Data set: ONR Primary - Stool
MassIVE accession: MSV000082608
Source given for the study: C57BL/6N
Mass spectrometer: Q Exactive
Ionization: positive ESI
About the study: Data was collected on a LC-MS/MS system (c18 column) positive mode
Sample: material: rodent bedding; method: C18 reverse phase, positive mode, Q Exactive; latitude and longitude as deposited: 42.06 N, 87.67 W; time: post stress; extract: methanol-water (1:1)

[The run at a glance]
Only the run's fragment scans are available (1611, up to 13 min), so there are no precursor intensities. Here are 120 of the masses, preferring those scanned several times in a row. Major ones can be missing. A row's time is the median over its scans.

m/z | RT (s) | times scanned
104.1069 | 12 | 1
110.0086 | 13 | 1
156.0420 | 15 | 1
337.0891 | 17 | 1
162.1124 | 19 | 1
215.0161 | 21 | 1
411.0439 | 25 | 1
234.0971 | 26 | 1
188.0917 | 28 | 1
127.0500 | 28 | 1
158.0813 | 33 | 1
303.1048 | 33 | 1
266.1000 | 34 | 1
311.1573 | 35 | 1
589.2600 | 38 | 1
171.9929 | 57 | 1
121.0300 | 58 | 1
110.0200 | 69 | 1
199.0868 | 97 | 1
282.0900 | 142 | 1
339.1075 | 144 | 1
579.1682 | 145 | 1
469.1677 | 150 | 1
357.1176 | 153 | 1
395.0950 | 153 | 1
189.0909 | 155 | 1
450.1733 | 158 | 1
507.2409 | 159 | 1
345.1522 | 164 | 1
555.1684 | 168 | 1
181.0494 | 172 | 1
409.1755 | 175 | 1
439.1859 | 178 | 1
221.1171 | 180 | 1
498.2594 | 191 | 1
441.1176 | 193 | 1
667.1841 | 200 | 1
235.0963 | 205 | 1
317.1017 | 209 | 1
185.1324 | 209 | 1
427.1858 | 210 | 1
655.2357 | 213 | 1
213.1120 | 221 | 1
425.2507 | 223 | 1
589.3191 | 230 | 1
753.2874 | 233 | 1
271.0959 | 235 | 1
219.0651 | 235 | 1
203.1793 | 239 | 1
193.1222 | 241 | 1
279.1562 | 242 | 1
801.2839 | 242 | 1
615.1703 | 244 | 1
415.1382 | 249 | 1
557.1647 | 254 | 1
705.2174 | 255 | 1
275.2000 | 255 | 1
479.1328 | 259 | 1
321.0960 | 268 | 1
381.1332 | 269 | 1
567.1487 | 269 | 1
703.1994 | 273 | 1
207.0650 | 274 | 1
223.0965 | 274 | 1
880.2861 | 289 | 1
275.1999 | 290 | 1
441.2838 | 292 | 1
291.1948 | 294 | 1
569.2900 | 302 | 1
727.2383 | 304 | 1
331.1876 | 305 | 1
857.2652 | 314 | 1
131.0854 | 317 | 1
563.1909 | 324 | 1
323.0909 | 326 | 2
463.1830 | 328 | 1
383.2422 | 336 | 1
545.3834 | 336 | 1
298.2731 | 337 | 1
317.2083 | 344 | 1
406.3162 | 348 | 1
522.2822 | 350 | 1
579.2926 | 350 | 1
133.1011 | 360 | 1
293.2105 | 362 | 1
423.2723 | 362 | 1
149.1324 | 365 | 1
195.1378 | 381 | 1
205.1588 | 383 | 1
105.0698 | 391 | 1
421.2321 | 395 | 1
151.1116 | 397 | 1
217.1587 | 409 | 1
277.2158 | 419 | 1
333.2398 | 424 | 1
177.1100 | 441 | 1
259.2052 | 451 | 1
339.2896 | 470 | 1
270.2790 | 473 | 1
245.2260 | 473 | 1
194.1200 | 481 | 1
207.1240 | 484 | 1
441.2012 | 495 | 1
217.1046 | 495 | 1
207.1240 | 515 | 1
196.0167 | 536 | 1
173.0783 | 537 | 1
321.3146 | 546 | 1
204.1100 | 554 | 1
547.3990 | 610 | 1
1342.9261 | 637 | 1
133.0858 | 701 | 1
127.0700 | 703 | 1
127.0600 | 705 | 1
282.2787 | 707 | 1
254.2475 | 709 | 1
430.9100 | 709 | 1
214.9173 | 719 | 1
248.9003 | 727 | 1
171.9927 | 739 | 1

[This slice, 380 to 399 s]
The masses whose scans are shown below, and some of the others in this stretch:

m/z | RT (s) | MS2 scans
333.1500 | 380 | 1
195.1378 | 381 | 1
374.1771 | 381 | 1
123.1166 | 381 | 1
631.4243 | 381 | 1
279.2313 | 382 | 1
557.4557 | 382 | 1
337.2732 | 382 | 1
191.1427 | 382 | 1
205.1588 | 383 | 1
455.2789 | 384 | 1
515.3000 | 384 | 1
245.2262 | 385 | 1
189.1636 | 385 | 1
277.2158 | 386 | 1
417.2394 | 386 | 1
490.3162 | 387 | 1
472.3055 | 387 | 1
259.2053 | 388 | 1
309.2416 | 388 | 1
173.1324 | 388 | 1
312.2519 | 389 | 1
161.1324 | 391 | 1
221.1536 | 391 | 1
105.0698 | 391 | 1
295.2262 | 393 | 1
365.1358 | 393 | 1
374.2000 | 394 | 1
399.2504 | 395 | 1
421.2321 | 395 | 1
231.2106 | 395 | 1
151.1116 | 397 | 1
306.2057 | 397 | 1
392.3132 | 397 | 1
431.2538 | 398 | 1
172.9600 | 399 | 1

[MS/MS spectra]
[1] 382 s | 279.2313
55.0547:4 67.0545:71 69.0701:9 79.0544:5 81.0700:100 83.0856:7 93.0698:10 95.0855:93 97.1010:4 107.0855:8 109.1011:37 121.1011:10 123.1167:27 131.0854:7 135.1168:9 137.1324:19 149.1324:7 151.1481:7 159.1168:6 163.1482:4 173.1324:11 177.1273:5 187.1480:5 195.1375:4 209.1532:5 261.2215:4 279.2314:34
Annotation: Composition C18H31O2+; not identified further. Likely class: Fatty Acyls.
Assigned peaks: 55.0547 = C4H7+ | 67.0545 = C5H7+ | 69.0701 = C5H9+ | 79.0544 = C6H7+ | 81.0700 = C6H9+ loss of C12H22O2 | 83.0856 = C6H11+ loss of C12H20O2 | 93.0698 = C7H9+ loss of C11H22O2 | 95.0855 = C7H11+ loss of C11H20O2 | 97.1010 = C7H13+ loss of C11H18O2 | 107.0855 = C8H11+ loss of C10H20O2 | 109.1011 = C8H13+ loss of C10H18O2 | 121.1011 = C9H13+ loss of C9H18O2 | 123.1167 = C9H15+ loss of C9H16O2 | 131.0854 = C10H11+ | 135.1168 = C10H15+ loss of C8H16O2 | 137.1324 = C10H17+ loss of C8H14O2 | 149.1324 = C11H17+ loss of C7H14O2 | 151.1481 = C11H19+ loss of C7H12O2 | 163.1482 = C12H19+ loss of C6H12O2 | 177.1273 = C12H17O+ loss of C6H14O | 195.1375 = C12H19O2+ loss of C6H12 | 209.1532 = C13H21O2+ loss of C5H10 | 261.2215 = C18H29O+ loss of H2O | 279.2314 = C18H31O2+ (precursor)

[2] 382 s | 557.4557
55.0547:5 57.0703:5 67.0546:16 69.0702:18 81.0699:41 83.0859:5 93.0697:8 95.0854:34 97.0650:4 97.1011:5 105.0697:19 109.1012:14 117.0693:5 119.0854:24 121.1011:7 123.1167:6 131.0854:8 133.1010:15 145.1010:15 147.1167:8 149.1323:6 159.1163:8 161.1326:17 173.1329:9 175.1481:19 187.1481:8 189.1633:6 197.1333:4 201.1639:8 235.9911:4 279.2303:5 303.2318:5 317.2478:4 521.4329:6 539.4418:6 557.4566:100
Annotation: Best ion formula, uncertain: C36H61O4+.
Assigned peaks: 55.0547 = C4H7+ | 57.0703 = C4H9+ | 67.0546 = C5H7+ | 69.0702 = C5H9+ | 81.0699 = C6H9+ | 83.0859 = C6H11+ | 93.0697 = C7H9+ | 95.0854 = C7H11+ | 97.0650 = C6H9O+ | 97.1011 = C7H13+ | 105.0697 = C8H9+ | 109.1012 = C8H13+ | 117.0693 = C9H9+ | 119.0854 = C9H11+ | 121.1011 = C9H13+ | 123.1167 = C9H15+ | 131.0854 = C10H11+ | 133.1010 = C10H13+ | 145.1010 = C11H13+ | 147.1167 = C11H15+ | 149.1323 = C11H17+ | 159.1163 = C12H15+ | 161.1326 = C12H17+ | 173.1329 = C13H17+ | 175.1481 = C13H19+ | 187.1481 = C14H19+ | 189.1633 = C14H21+ | 197.1333 = C15H17+ | 201.1639 = C15H21+ | 303.2318 = C20H31O2+ | 317.2478 = C21H33O2+ | 557.4566 = C36H61O4+ (precursor)

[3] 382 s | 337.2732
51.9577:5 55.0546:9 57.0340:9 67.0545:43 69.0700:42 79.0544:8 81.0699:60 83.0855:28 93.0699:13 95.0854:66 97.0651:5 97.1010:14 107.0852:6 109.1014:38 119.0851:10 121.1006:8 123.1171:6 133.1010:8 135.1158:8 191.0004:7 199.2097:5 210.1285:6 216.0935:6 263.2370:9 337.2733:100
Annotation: Composition C21H37O3+; not identified further.
Assigned peaks: 55.0546 = C4H7+ | 57.0340 = C3H5O+ | 67.0545 = C5H7+ | 69.0700 = C5H9+ | 79.0544 = C6H7+ | 81.0699 = C6H9+ | 83.0855 = C6H11+ | 93.0699 = C7H9+ | 95.0854 = C7H11+ | 97.0651 = C6H9O+ | 97.1010 = C7H13+ | 107.0852 = C8H11+ | 109.1014 = C8H13+ | 119.0851 = C9H11+ | 121.1006 = C9H13+ | 123.1171 = C9H15+ | 133.1010 = C10H13+ | 135.1158 = C10H15+ | 263.2370 = C18H31O+ loss of C3H6O2 | 337.2733 = C21H37O3+ (precursor)

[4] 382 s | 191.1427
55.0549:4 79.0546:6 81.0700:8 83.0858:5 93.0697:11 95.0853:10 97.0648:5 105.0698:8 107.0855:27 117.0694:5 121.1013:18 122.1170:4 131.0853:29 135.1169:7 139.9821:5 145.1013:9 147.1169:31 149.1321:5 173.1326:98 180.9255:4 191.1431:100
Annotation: Composition C13H19O+; not identified further.
Assigned peaks: 55.0549 = C4H7+ loss of C9H12O | 79.0546 = C6H7+ loss of C7H12O | 81.0700 = C6H9+ loss of C7H10O | 83.0858 = C6H11+ loss of C7H8O | 93.0697 = C7H9+ loss of C6H10O | 95.0853 = C7H11+ loss of C6H8O | 97.0648 = C6H9O+ loss of C7H10 | 105.0698 = C8H9+ loss of C5H10O | 107.0855 = C8H11+ loss of C5H8O | 117.0694 = C9H9+ loss of C4H10O | 121.1013 = C9H13+ loss of C4H6O | 131.0853 = C10H11+ loss of C3H8O | 135.1169 = C10H15+ loss of C3H4O | 145.1013 = C11H13+ loss of C2H6O | 147.1169 = C11H15+ loss of C2H4O | 149.1321 = C11H17+ loss of C2H2O | 173.1326 = C13H17+ loss of H2O | 191.1431 = C13H19O+ (precursor)

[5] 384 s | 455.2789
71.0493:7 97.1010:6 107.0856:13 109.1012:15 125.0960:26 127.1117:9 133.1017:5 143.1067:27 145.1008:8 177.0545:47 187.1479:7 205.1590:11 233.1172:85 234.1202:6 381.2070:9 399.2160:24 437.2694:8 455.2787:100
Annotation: Composition C28H39O5+; not identified further.
Assigned peaks: 71.0493 = C4H7O+ | 97.1010 = C7H13+ | 107.0856 = C8H11+ | 109.1012 = C8H13+ | 125.0960 = C8H13O+ | 127.1117 = C8H15O+ | 133.1017 = C10H13+ | 143.1067 = C8H15O2+ | 145.1008 = C11H13+ | 177.0545 = C10H9O3+ | 187.1479 = C14H19+ | 205.1590 = C14H21O+ | 233.1172 = C14H17O3+ | 381.2070 = C24H29O4+ loss of C4H10O | 399.2160 = C24H31O5+ loss of C4H8 | 437.2694 = C28H37O4+ loss of H2O | 455.2787 = C28H39O5+ (precursor)

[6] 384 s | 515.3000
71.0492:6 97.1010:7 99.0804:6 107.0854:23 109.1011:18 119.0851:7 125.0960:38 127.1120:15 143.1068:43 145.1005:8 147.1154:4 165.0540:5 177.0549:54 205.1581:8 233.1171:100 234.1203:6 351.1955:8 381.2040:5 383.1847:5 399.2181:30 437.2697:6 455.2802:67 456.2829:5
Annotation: Likely Cochlioquinone A, CCC(C)C(OC(C)=O)C(C)C1=CC(=O)C2=C(OC3(C)CCC4OC(C(C)(C)O)CCC4(C)C3C2O)C1=O or a close isomer (C30H44O8, [M+H-H2O]+).
Possible structures (probability): Cochlioquinone A, CCC(C)C(OC(C)=O)C(C)C1=CC(=O)C2=C(OC3(C)CCC4OC(C(C)(C)O)CCC4(C)C3C2O)C1=O as [M+H-H2O]+, p=24% | CC=C(C)C(OC(C)=O)C(C)c1cc(O)c2c(c1O)OC1(C)CCC3OC(C(C)(C)O)CCC3(C)C1=C2 as [M+H]+ (in silico), p=4% | none of these, p=72%
Assigned peaks: 71.0492 = C4H7O+ | 97.1010 = C7H13+ | 99.0804 = C6H11O+ | 107.0854 = C8H11+ | 109.1011 = C8H13+ | 119.0851 = C9H11+ | 125.0960 = C8H13O+ | 127.1120 = C8H15O+ | 143.1068 = C8H15O2+ | 145.1005 = C11H13+ | 165.0540 = C9H9O3+ | 177.0549 = C10H9O3+ | 205.1581 = C14H21O+ | 233.1171 = C14H17O3+ | 351.1955 = C23H27O3+ loss of C7H16O4 | 383.1847 = C23H27O5+ loss of C7H16O2 | 437.2697 = C28H37O4+ loss of C2H6O3 | 455.2802 = C28H39O5+ loss of C2H4O2

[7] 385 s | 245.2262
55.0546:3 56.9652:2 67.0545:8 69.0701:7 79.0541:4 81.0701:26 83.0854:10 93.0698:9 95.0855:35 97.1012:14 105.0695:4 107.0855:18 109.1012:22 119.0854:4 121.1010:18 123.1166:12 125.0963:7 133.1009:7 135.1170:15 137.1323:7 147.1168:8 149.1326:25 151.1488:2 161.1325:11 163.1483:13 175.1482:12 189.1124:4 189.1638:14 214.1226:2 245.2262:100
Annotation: Composition C18H29+; not identified further.
Assigned peaks: 55.0546 = C4H7+ loss of C14H22 | 67.0545 = C5H7+ loss of C13H22 | 69.0701 = C5H9+ loss of C13H20 | 79.0541 = C6H7+ loss of C12H22 | 81.0701 = C6H9+ loss of C12H20 | 83.0854 = C6H11+ loss of C12H18 | 93.0698 = C7H9+ loss of C11H20 | 95.0855 = C7H11+ loss of C11H18 | 97.1012 = C7H13+ loss of C11H16 | 105.0695 = C8H9+ loss of C10H20 | 107.0855 = C8H11+ loss of C10H18 | 109.1012 = C8H13+ loss of C10H16 | 119.0854 = C9H11+ loss of C9H18 | 121.1010 = C9H13+ loss of C9H16 | 123.1166 = C9H15+ loss of C9H14 | 133.1009 = C10H13+ loss of C8H16 | 135.1170 = C10H15+ loss of C8H14 | 137.1323 = C10H17+ loss of C8H12 | 147.1168 = C11H15+ loss of C7H14 | 149.1326 = C11H17+ loss of C7H12 | 151.1488 = C11H19+ loss of C7H10 | 161.1325 = C12H17+ loss of C6H12 | 163.1483 = C12H19+ loss of C6H10 | 175.1482 = C13H19+ loss of C5H10 | 189.1638 = C14H21+ loss of C4H8 | 245.2262 = C18H29+ (precursor)

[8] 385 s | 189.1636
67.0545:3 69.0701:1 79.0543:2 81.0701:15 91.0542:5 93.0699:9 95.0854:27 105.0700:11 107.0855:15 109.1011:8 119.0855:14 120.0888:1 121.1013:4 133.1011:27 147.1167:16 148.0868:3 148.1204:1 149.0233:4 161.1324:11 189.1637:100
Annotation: Composition C14H21+; not identified further.
Assigned peaks: 67.0545 = C5H7+ loss of C9H14 | 69.0701 = C5H9+ loss of C9H12 | 79.0543 = C6H7+ loss of C8H14 | 81.0701 = C6H9+ loss of C8H12 | 91.0542 = C7H7+ loss of C7H14 | 93.0699 = C7H9+ loss of C7H12 | 95.0854 = C7H11+ loss of C7H10 | 105.0700 = C8H9+ loss of C6H12 | 107.0855 = C8H11+ loss of C6H10 | 109.1011 = C8H13+ loss of C6H8 | 119.0855 = C9H11+ loss of C5H10 | 121.1013 = C9H13+ loss of C5H8 | 133.1011 = C10H13+ loss of C4H8 | 147.1167 = C11H15+ loss of C3H6 | 161.1324 = C12H17+ loss of C2H4 | 189.1637 = C14H21+ (precursor)

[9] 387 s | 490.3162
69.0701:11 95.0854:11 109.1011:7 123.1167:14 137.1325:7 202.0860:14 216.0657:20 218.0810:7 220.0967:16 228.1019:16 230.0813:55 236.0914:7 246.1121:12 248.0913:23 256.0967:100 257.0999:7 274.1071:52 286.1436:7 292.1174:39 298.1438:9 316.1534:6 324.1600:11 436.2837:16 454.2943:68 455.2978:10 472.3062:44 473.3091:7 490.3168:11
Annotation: Level 2: C28H43NO6 | [M+H]+ | CCC(C)CC(C)C=C(C)C1OC(c2c(O)c(C3(O)CCC(=O)CC3O)cn(C)c2=O)CCC1C. Compound class: Lipids and lipid-like molecules / Prenol lipids.
Assigned peaks: 109.1011 = C8H13+ | 123.1167 = C9H15+ | 202.0860 = C12H12NO2+ | 216.0657 = C12H10NO3+ | 218.0810 = C12H12NO3+ | 220.0967 = C12H14NO3+ | 228.1019 = C14H14NO2+ | 230.0813 = C13H12NO3+ | 236.0914 = C12H14NO4+ | 246.1121 = C14H16NO3+ | 248.0913 = C13H14NO4+ | 256.0967 = C15H14NO3+ | 274.1071 = C15H16NO4+ | 286.1436 = C17H20NO3+ | 292.1174 = C15H18NO5+ loss of C13H26O | 316.1534 = C18H22NO4+ loss of C10H22O2 | 436.2837 = C28H38NO3+ loss of 3 H2O | 454.2943 = C28H40NO4+ loss of 2 H2O | 472.3062 = C28H42NO5+ loss of H2O | 490.3168 = C28H44NO6+ (precursor)

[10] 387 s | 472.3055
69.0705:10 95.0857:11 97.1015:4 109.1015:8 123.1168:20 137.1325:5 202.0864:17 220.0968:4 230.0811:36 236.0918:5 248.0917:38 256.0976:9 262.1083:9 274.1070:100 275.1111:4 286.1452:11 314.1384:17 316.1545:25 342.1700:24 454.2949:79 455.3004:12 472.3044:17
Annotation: Appears at about the same time as scan 9, and the two masses fit one molecule, C28H43NO6, as [M+H]+ there and [M+H-H2O]+ here. That would make the ion C28H42NO5+.
Assigned peaks: 69.0705 = C5H9+ | 95.0857 = C7H11+ | 97.1015 = C7H13+ | 109.1015 = C8H13+ | 123.1168 = C9H15+ | 137.1325 = C10H17+ | 202.0864 = C12H12NO2+ | 220.0968 = C12H14NO3+ | 230.0811 = C13H12NO3+ | 236.0918 = C12H14NO4+ | 248.0917 = C13H14NO4+ | 256.0976 = C15H14NO3+ | 262.1083 = C14H16NO4+ | 274.1070 = C15H16NO4+ loss of C13H26O | 314.1384 = C18H20NO4+ loss of C10H22O | 316.1545 = C18H22NO4+ loss of C10H20O | 342.1700 = C20H24NO4+ loss of C8H18O | 454.2949 = C28H40NO4+ loss of H2O | 472.3044 = C28H42NO5+ (precursor)

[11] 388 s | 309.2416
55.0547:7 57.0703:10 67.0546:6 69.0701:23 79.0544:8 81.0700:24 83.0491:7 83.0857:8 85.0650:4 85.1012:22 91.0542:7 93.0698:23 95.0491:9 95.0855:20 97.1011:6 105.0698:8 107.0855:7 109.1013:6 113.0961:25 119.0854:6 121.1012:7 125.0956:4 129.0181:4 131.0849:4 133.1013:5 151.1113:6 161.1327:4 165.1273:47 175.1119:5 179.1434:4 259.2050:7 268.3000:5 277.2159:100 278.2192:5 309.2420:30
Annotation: Composition C19H33O3+; not identified further.
Assigned peaks: 55.0547 = C4H7+ | 57.0703 = C4H9+ | 67.0546 = C5H7+ | 69.0701 = C5H9+ | 79.0544 = C6H7+ | 81.0700 = C6H9+ | 83.0491 = C5H7O+ | 83.0857 = C6H11+ | 85.0650 = C5H9O+ | 85.1012 = C6H13+ | 91.0542 = C7H7+ | 93.0698 = C7H9+ | 95.0491 = C6H7O+ | 95.0855 = C7H11+ | 97.1011 = C7H13+ | 105.0698 = C8H9+ | 107.0855 = C8H11+ | 109.1013 = C8H13+ | 113.0961 = C7H13O+ loss of C12H20O2 | 119.0854 = C9H11+ loss of C10H22O3 | 121.1012 = C9H13+ loss of C10H20O3 | 125.0956 = C8H13O+ loss of C11H20O2 | 131.0849 = C10H11+ | 133.1013 = C10H13+ loss of C9H20O3 | 151.1113 = C10H15O+ loss of C9H18O2 | 161.1327 = C12H17+ loss of C7H16O3 | 165.1273 = C11H17O+ loss of C8H16O2 | 179.1434 = C12H19O+ loss of C7H14O2 | 259.2050 = C18H27O+ | 277.2159 = C18H29O2+ loss of CH4O | 309.2420 = C19H33O3+ (precursor)

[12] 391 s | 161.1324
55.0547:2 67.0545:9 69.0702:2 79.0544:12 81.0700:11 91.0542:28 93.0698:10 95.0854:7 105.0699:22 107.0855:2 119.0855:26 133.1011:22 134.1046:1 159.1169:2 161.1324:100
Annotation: Composition C12H17+; not identified further.
Assigned peaks: 55.0547 = C4H7+ loss of C8H10 | 67.0545 = C5H7+ loss of C7H10 | 69.0702 = C5H9+ loss of C7H8 | 79.0544 = C6H7+ loss of C6H10 | 81.0700 = C6H9+ loss of C6H8 | 91.0542 = C7H7+ loss of C5H10 | 93.0698 = C7H9+ loss of C5H8 | 95.0854 = C7H11+ loss of C5H6 | 105.0699 = C8H9+ loss of C4H8 | 107.0855 = C8H11+ loss of C4H6 | 119.0855 = C9H11+ loss of C3H6 | 133.1011 = C10H13+ loss of C2H4 | 161.1324 = C12H17+ (precursor)

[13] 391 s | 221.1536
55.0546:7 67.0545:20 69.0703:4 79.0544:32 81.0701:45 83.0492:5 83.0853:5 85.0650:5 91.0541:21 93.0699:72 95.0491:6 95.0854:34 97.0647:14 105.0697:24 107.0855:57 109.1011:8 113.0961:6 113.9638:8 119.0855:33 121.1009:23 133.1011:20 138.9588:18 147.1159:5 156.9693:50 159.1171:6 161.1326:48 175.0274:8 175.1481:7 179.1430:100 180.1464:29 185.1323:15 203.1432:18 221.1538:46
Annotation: Composition C14H21O2+; not identified further.
Assigned peaks: 55.0546 = C4H7+ loss of C10H14O2 | 67.0545 = C5H7+ loss of C9H14O2 | 69.0703 = C5H9+ loss of C9H12O2 | 79.0544 = C6H7+ loss of C8H14O2 | 81.0701 = C6H9+ loss of C8H12O2 | 83.0492 = C5H7O+ loss of C9H14O | 83.0853 = C6H11+ loss of C8H10O2 | 85.0650 = C5H9O+ loss of C9H12O | 91.0541 = C7H7+ loss of C7H14O2 | 93.0699 = C7H9+ loss of C7H12O2 | 95.0491 = C6H7O+ loss of C8H14O | 95.0854 = C7H11+ loss of C7H10O2 | 97.0647 = C6H9O+ loss of C8H12O | 105.0697 = C8H9+ loss of C6H12O2 | 107.0855 = C8H11+ loss of C6H10O2 | 109.1011 = C8H13+ loss of C6H8O2 | 113.0961 = C7H13O+ loss of C7H8O | 119.0855 = C9H11+ loss of C5H10O2 | 121.1009 = C9H13+ loss of C5H8O2 | 133.1011 = C10H13+ loss of C4H8O2 | 147.1159 = C11H15+ loss of C3H6O2 | 159.1171 = C12H15+ loss of C2H6O2 | 161.1326 = C12H17+ loss of C2H4O2 | 175.1481 = C13H19+ loss of CH2O2 | 179.1430 = C12H19O+ loss of C2H2O | 185.1323 = C14H17+ loss of 2 H2O | 203.1432 = C14H19O+ loss of H2O | 221.1538 = C14H21O2+ (precursor)

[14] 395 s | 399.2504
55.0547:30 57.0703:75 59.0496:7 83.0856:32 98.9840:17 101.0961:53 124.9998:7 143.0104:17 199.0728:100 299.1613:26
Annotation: Best structure, with high confidence: Tri(butoxyethyl)phosphate, CCCCOCCOP(=O)(OCCOCCCC)OCCOCCCC (C18H39O7P, [M+H]+). Likely class: Organic phosphoric acids and derivatives.
Possible structures for C18H39O7P [M+H]+ (probability): Tri(butoxyethyl)phosphate, CCCCOCCOP(=O)(OCCOCCCC)OCCOCCCC, p=97% | none of these, p=3%
Assigned peaks: 55.0547 = C4H7+ | 57.0703 = C4H9+ (*CCCC) | 59.0496 = C3H7O+ | 83.0856 = C6H11+ | 98.9840 = H4O4P+ | 101.0961 = C6H13O+ (*CCOCCCC) | 124.9998 = C2H6O4P+ | 143.0104 = C2H8O5P+ | 199.0728 = C6H16O5P+ | 299.1613 = C12H28O6P+ (*OP(=O)(OCCOCCCC)OCCOCCCC)

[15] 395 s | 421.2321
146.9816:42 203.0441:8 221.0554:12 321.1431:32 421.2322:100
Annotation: Appears at about the same time as scan 14, and together they fit one molecule, C18H39O7P, as [M+H]+ there and [M+Na]+ here. The ion is then C18H39NaO7P+.
Possible structures for C18H39O7P [M+Na]+ (probability): Tri(butoxyethyl)phosphate, CCCCOCCOP(=O)(OCCOCCCC)OCCOCCCC, p=17% | none of these, p=83%
Assigned peaks: 146.9816 = C2H5NaO4P+ | 203.0441 = C6H13NaO4P+ | 221.0554 = C6H15NaO5P+ | 321.1431 = C12H27NaO6P+ loss of C6H12O | 421.2322 = C18H39NaO7P+ (precursor)

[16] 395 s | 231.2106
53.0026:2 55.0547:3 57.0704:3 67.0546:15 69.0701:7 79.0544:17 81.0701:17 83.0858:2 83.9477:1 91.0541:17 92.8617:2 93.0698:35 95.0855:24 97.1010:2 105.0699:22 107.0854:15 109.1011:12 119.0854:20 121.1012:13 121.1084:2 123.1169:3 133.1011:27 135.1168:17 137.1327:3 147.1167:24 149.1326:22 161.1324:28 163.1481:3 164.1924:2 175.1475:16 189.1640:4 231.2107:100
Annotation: Composition C17H27+; not identified further.
Assigned peaks: 55.0547 = C4H7+ loss of C13H20 | 57.0704 = C4H9+ loss of C13H18 | 67.0546 = C5H7+ loss of C12H20 | 69.0701 = C5H9+ loss of C12H18 | 79.0544 = C6H7+ loss of C11H20 | 81.0701 = C6H9+ loss of C11H18 | 83.0858 = C6H11+ loss of C11H16 | 91.0541 = C7H7+ loss of C10H20 | 93.0698 = C7H9+ loss of C10H18 | 95.0855 = C7H11+ loss of C10H16 | 97.1010 = C7H13+ loss of C10H14 | 105.0699 = C8H9+ loss of C9H18 | 107.0854 = C8H11+ loss of C9H16 | 109.1011 = C8H13+ loss of C9H14 | 119.0854 = C9H11+ loss of C8H16 | 121.1012 = C9H13+ loss of C8H14 | 123.1169 = C9H15+ loss of C8H12 | 133.1011 = C10H13+ loss of C7H14 | 135.1168 = C10H15+ loss of C7H12 | 137.1327 = C10H17+ loss of C7H10 | 147.1167 = C11H15+ loss of C6H12 | 149.1326 = C11H17+ loss of C6H10 | 161.1324 = C12H17+ loss of C5H10 | 163.1481 = C12H19+ loss of C5H8 | 175.1475 = C13H19+ loss of C4H8 | 189.1640 = C14H21+ loss of C3H6 | 231.2107 = C17H27+ (precursor)

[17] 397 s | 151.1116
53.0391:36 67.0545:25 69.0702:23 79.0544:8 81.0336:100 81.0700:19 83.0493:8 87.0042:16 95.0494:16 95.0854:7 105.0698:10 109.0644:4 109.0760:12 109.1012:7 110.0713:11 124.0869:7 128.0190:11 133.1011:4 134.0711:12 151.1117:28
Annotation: Composition C10H15O+; not identified further. May be an in-source fragment.
Assigned peaks: 53.0391 = C4H5+ loss of C6H10O | 67.0545 = C5H7+ loss of C5H8O | 69.0702 = C5H9+ loss of C5H6O | 79.0544 = C6H7+ loss of C4H8O | 81.0336 = C5H5O+ loss of C5H10 | 81.0700 = C6H9+ loss of C4H6O | 83.0493 = C5H7O+ loss of C5H8 | 95.0494 = C6H7O+ loss of C4H8 | 95.0854 = C7H11+ loss of C3H4O | 105.0698 = C8H9+ loss of C2H6O | 109.0644 = C7H9O+ loss of C3H6 | 109.1012 = C8H13+ loss of C2H2O | 133.1011 = C10H13+ loss of H2O | 151.1117 = C10H15O+ (precursor)

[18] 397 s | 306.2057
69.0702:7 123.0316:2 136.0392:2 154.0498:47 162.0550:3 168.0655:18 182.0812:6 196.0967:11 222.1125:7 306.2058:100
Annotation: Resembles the [M+H]+ spectrum of 2-hydroxy-6,6a,8,10-tetramethyl-6,7,8,9,10,10a-hexahydroisochromeno[4,3-c]pyridin-1-one (CC1CC(C)C2c3c(ccn(O)c3=O)OC(C)C2(C)C1, m/z 278.1751); the precursor differs by +C2H4. That gives C18H27NO3 ([M+H]+). The formula is firmer than the structure.
Assigned peaks: 136.0392 = C7H6NO2+ loss of C11H22O | 154.0498 = C7H8NO3+ loss of C11H20 | 162.0550 = C9H8NO2+ loss of C9H20O | 168.0655 = C8H10NO3+ loss of C10H18 | 182.0812 = C9H12NO3+ loss of C9H16 | 196.0967 = C10H14NO3+ loss of C8H14 | 222.1125 = C12H16NO3+ loss of C6H12 | 306.2058 = C18H28NO3+ (precursor)

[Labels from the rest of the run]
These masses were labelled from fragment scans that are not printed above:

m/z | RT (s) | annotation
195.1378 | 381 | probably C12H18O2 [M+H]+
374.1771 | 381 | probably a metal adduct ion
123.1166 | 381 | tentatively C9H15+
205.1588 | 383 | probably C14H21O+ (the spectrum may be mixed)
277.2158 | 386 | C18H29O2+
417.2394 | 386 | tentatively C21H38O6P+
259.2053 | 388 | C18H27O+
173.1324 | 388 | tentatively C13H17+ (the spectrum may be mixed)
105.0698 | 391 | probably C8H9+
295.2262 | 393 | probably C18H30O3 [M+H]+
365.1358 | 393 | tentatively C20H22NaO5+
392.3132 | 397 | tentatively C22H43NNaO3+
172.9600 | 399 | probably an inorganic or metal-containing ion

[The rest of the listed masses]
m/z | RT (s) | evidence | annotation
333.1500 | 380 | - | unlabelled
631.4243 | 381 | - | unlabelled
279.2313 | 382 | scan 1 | C18H31O2+
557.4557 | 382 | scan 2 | tentatively C36H61O4+
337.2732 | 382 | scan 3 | C21H37O3+
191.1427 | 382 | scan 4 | C13H19O+
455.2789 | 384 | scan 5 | C28H39O5+
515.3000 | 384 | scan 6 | likely Cochlioquinone A or an isomer, C30H44O8 [M+H-H2O]+
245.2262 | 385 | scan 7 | C18H29+
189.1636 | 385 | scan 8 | C14H21+
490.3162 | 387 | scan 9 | putatively CCC(C)CC(C)C=C(C)C1OC(c2c(O)c(C3(O)CCC(=O)CC3O)cn(C)c2=O)CCC1C, C28H43NO6 [M+H]+
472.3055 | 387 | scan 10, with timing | probably [M+H-H2O]+ of the molecule that gives 490.3162 (C28H43NO6)
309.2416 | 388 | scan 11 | C19H33O3+
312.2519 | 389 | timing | probably [M+NH4]+ of the molecule that gives 295.2262 (C18H30O3)
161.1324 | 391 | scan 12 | C12H17+
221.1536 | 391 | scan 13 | C14H21O2+
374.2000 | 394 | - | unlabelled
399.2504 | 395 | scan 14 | Tri(butoxyethyl)phosphate, C18H39O7P [M+H]+, usually a lab contaminant
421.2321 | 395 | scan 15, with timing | probably [M+Na]+ of the molecule that gives 399.2504 (Tri(butoxyethyl)phosphate), usually a lab contaminant
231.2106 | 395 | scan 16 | C17H27+
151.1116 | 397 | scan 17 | C10H15O+
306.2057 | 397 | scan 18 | probably C18H27NO3 [M+H]+
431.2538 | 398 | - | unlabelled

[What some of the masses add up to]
- At 387 s, 2 masses probably come from one molecule, putatively CCC(C)CC(C)C=C(C)C1OC(c2c(O)c(C3(O)CCC(=O)CC3O)cn(C)c2=O)CCC1C (C28H43NO6): 490.3162 [M+H]+ and 472.3055 [M+H-H2O]+.
- At 393 s, 2 masses probably come from one molecule, C18H30O3: 295.2262 [M+H]+ and 312.2519 [M+NH4]+.
- At 395 s, 2 masses probably come from one molecule, Tri(butoxyethyl)phosphate (C18H39O7P), usually a lab contaminant: 399.2504 [M+H]+ and 421.2321 [M+Na]+.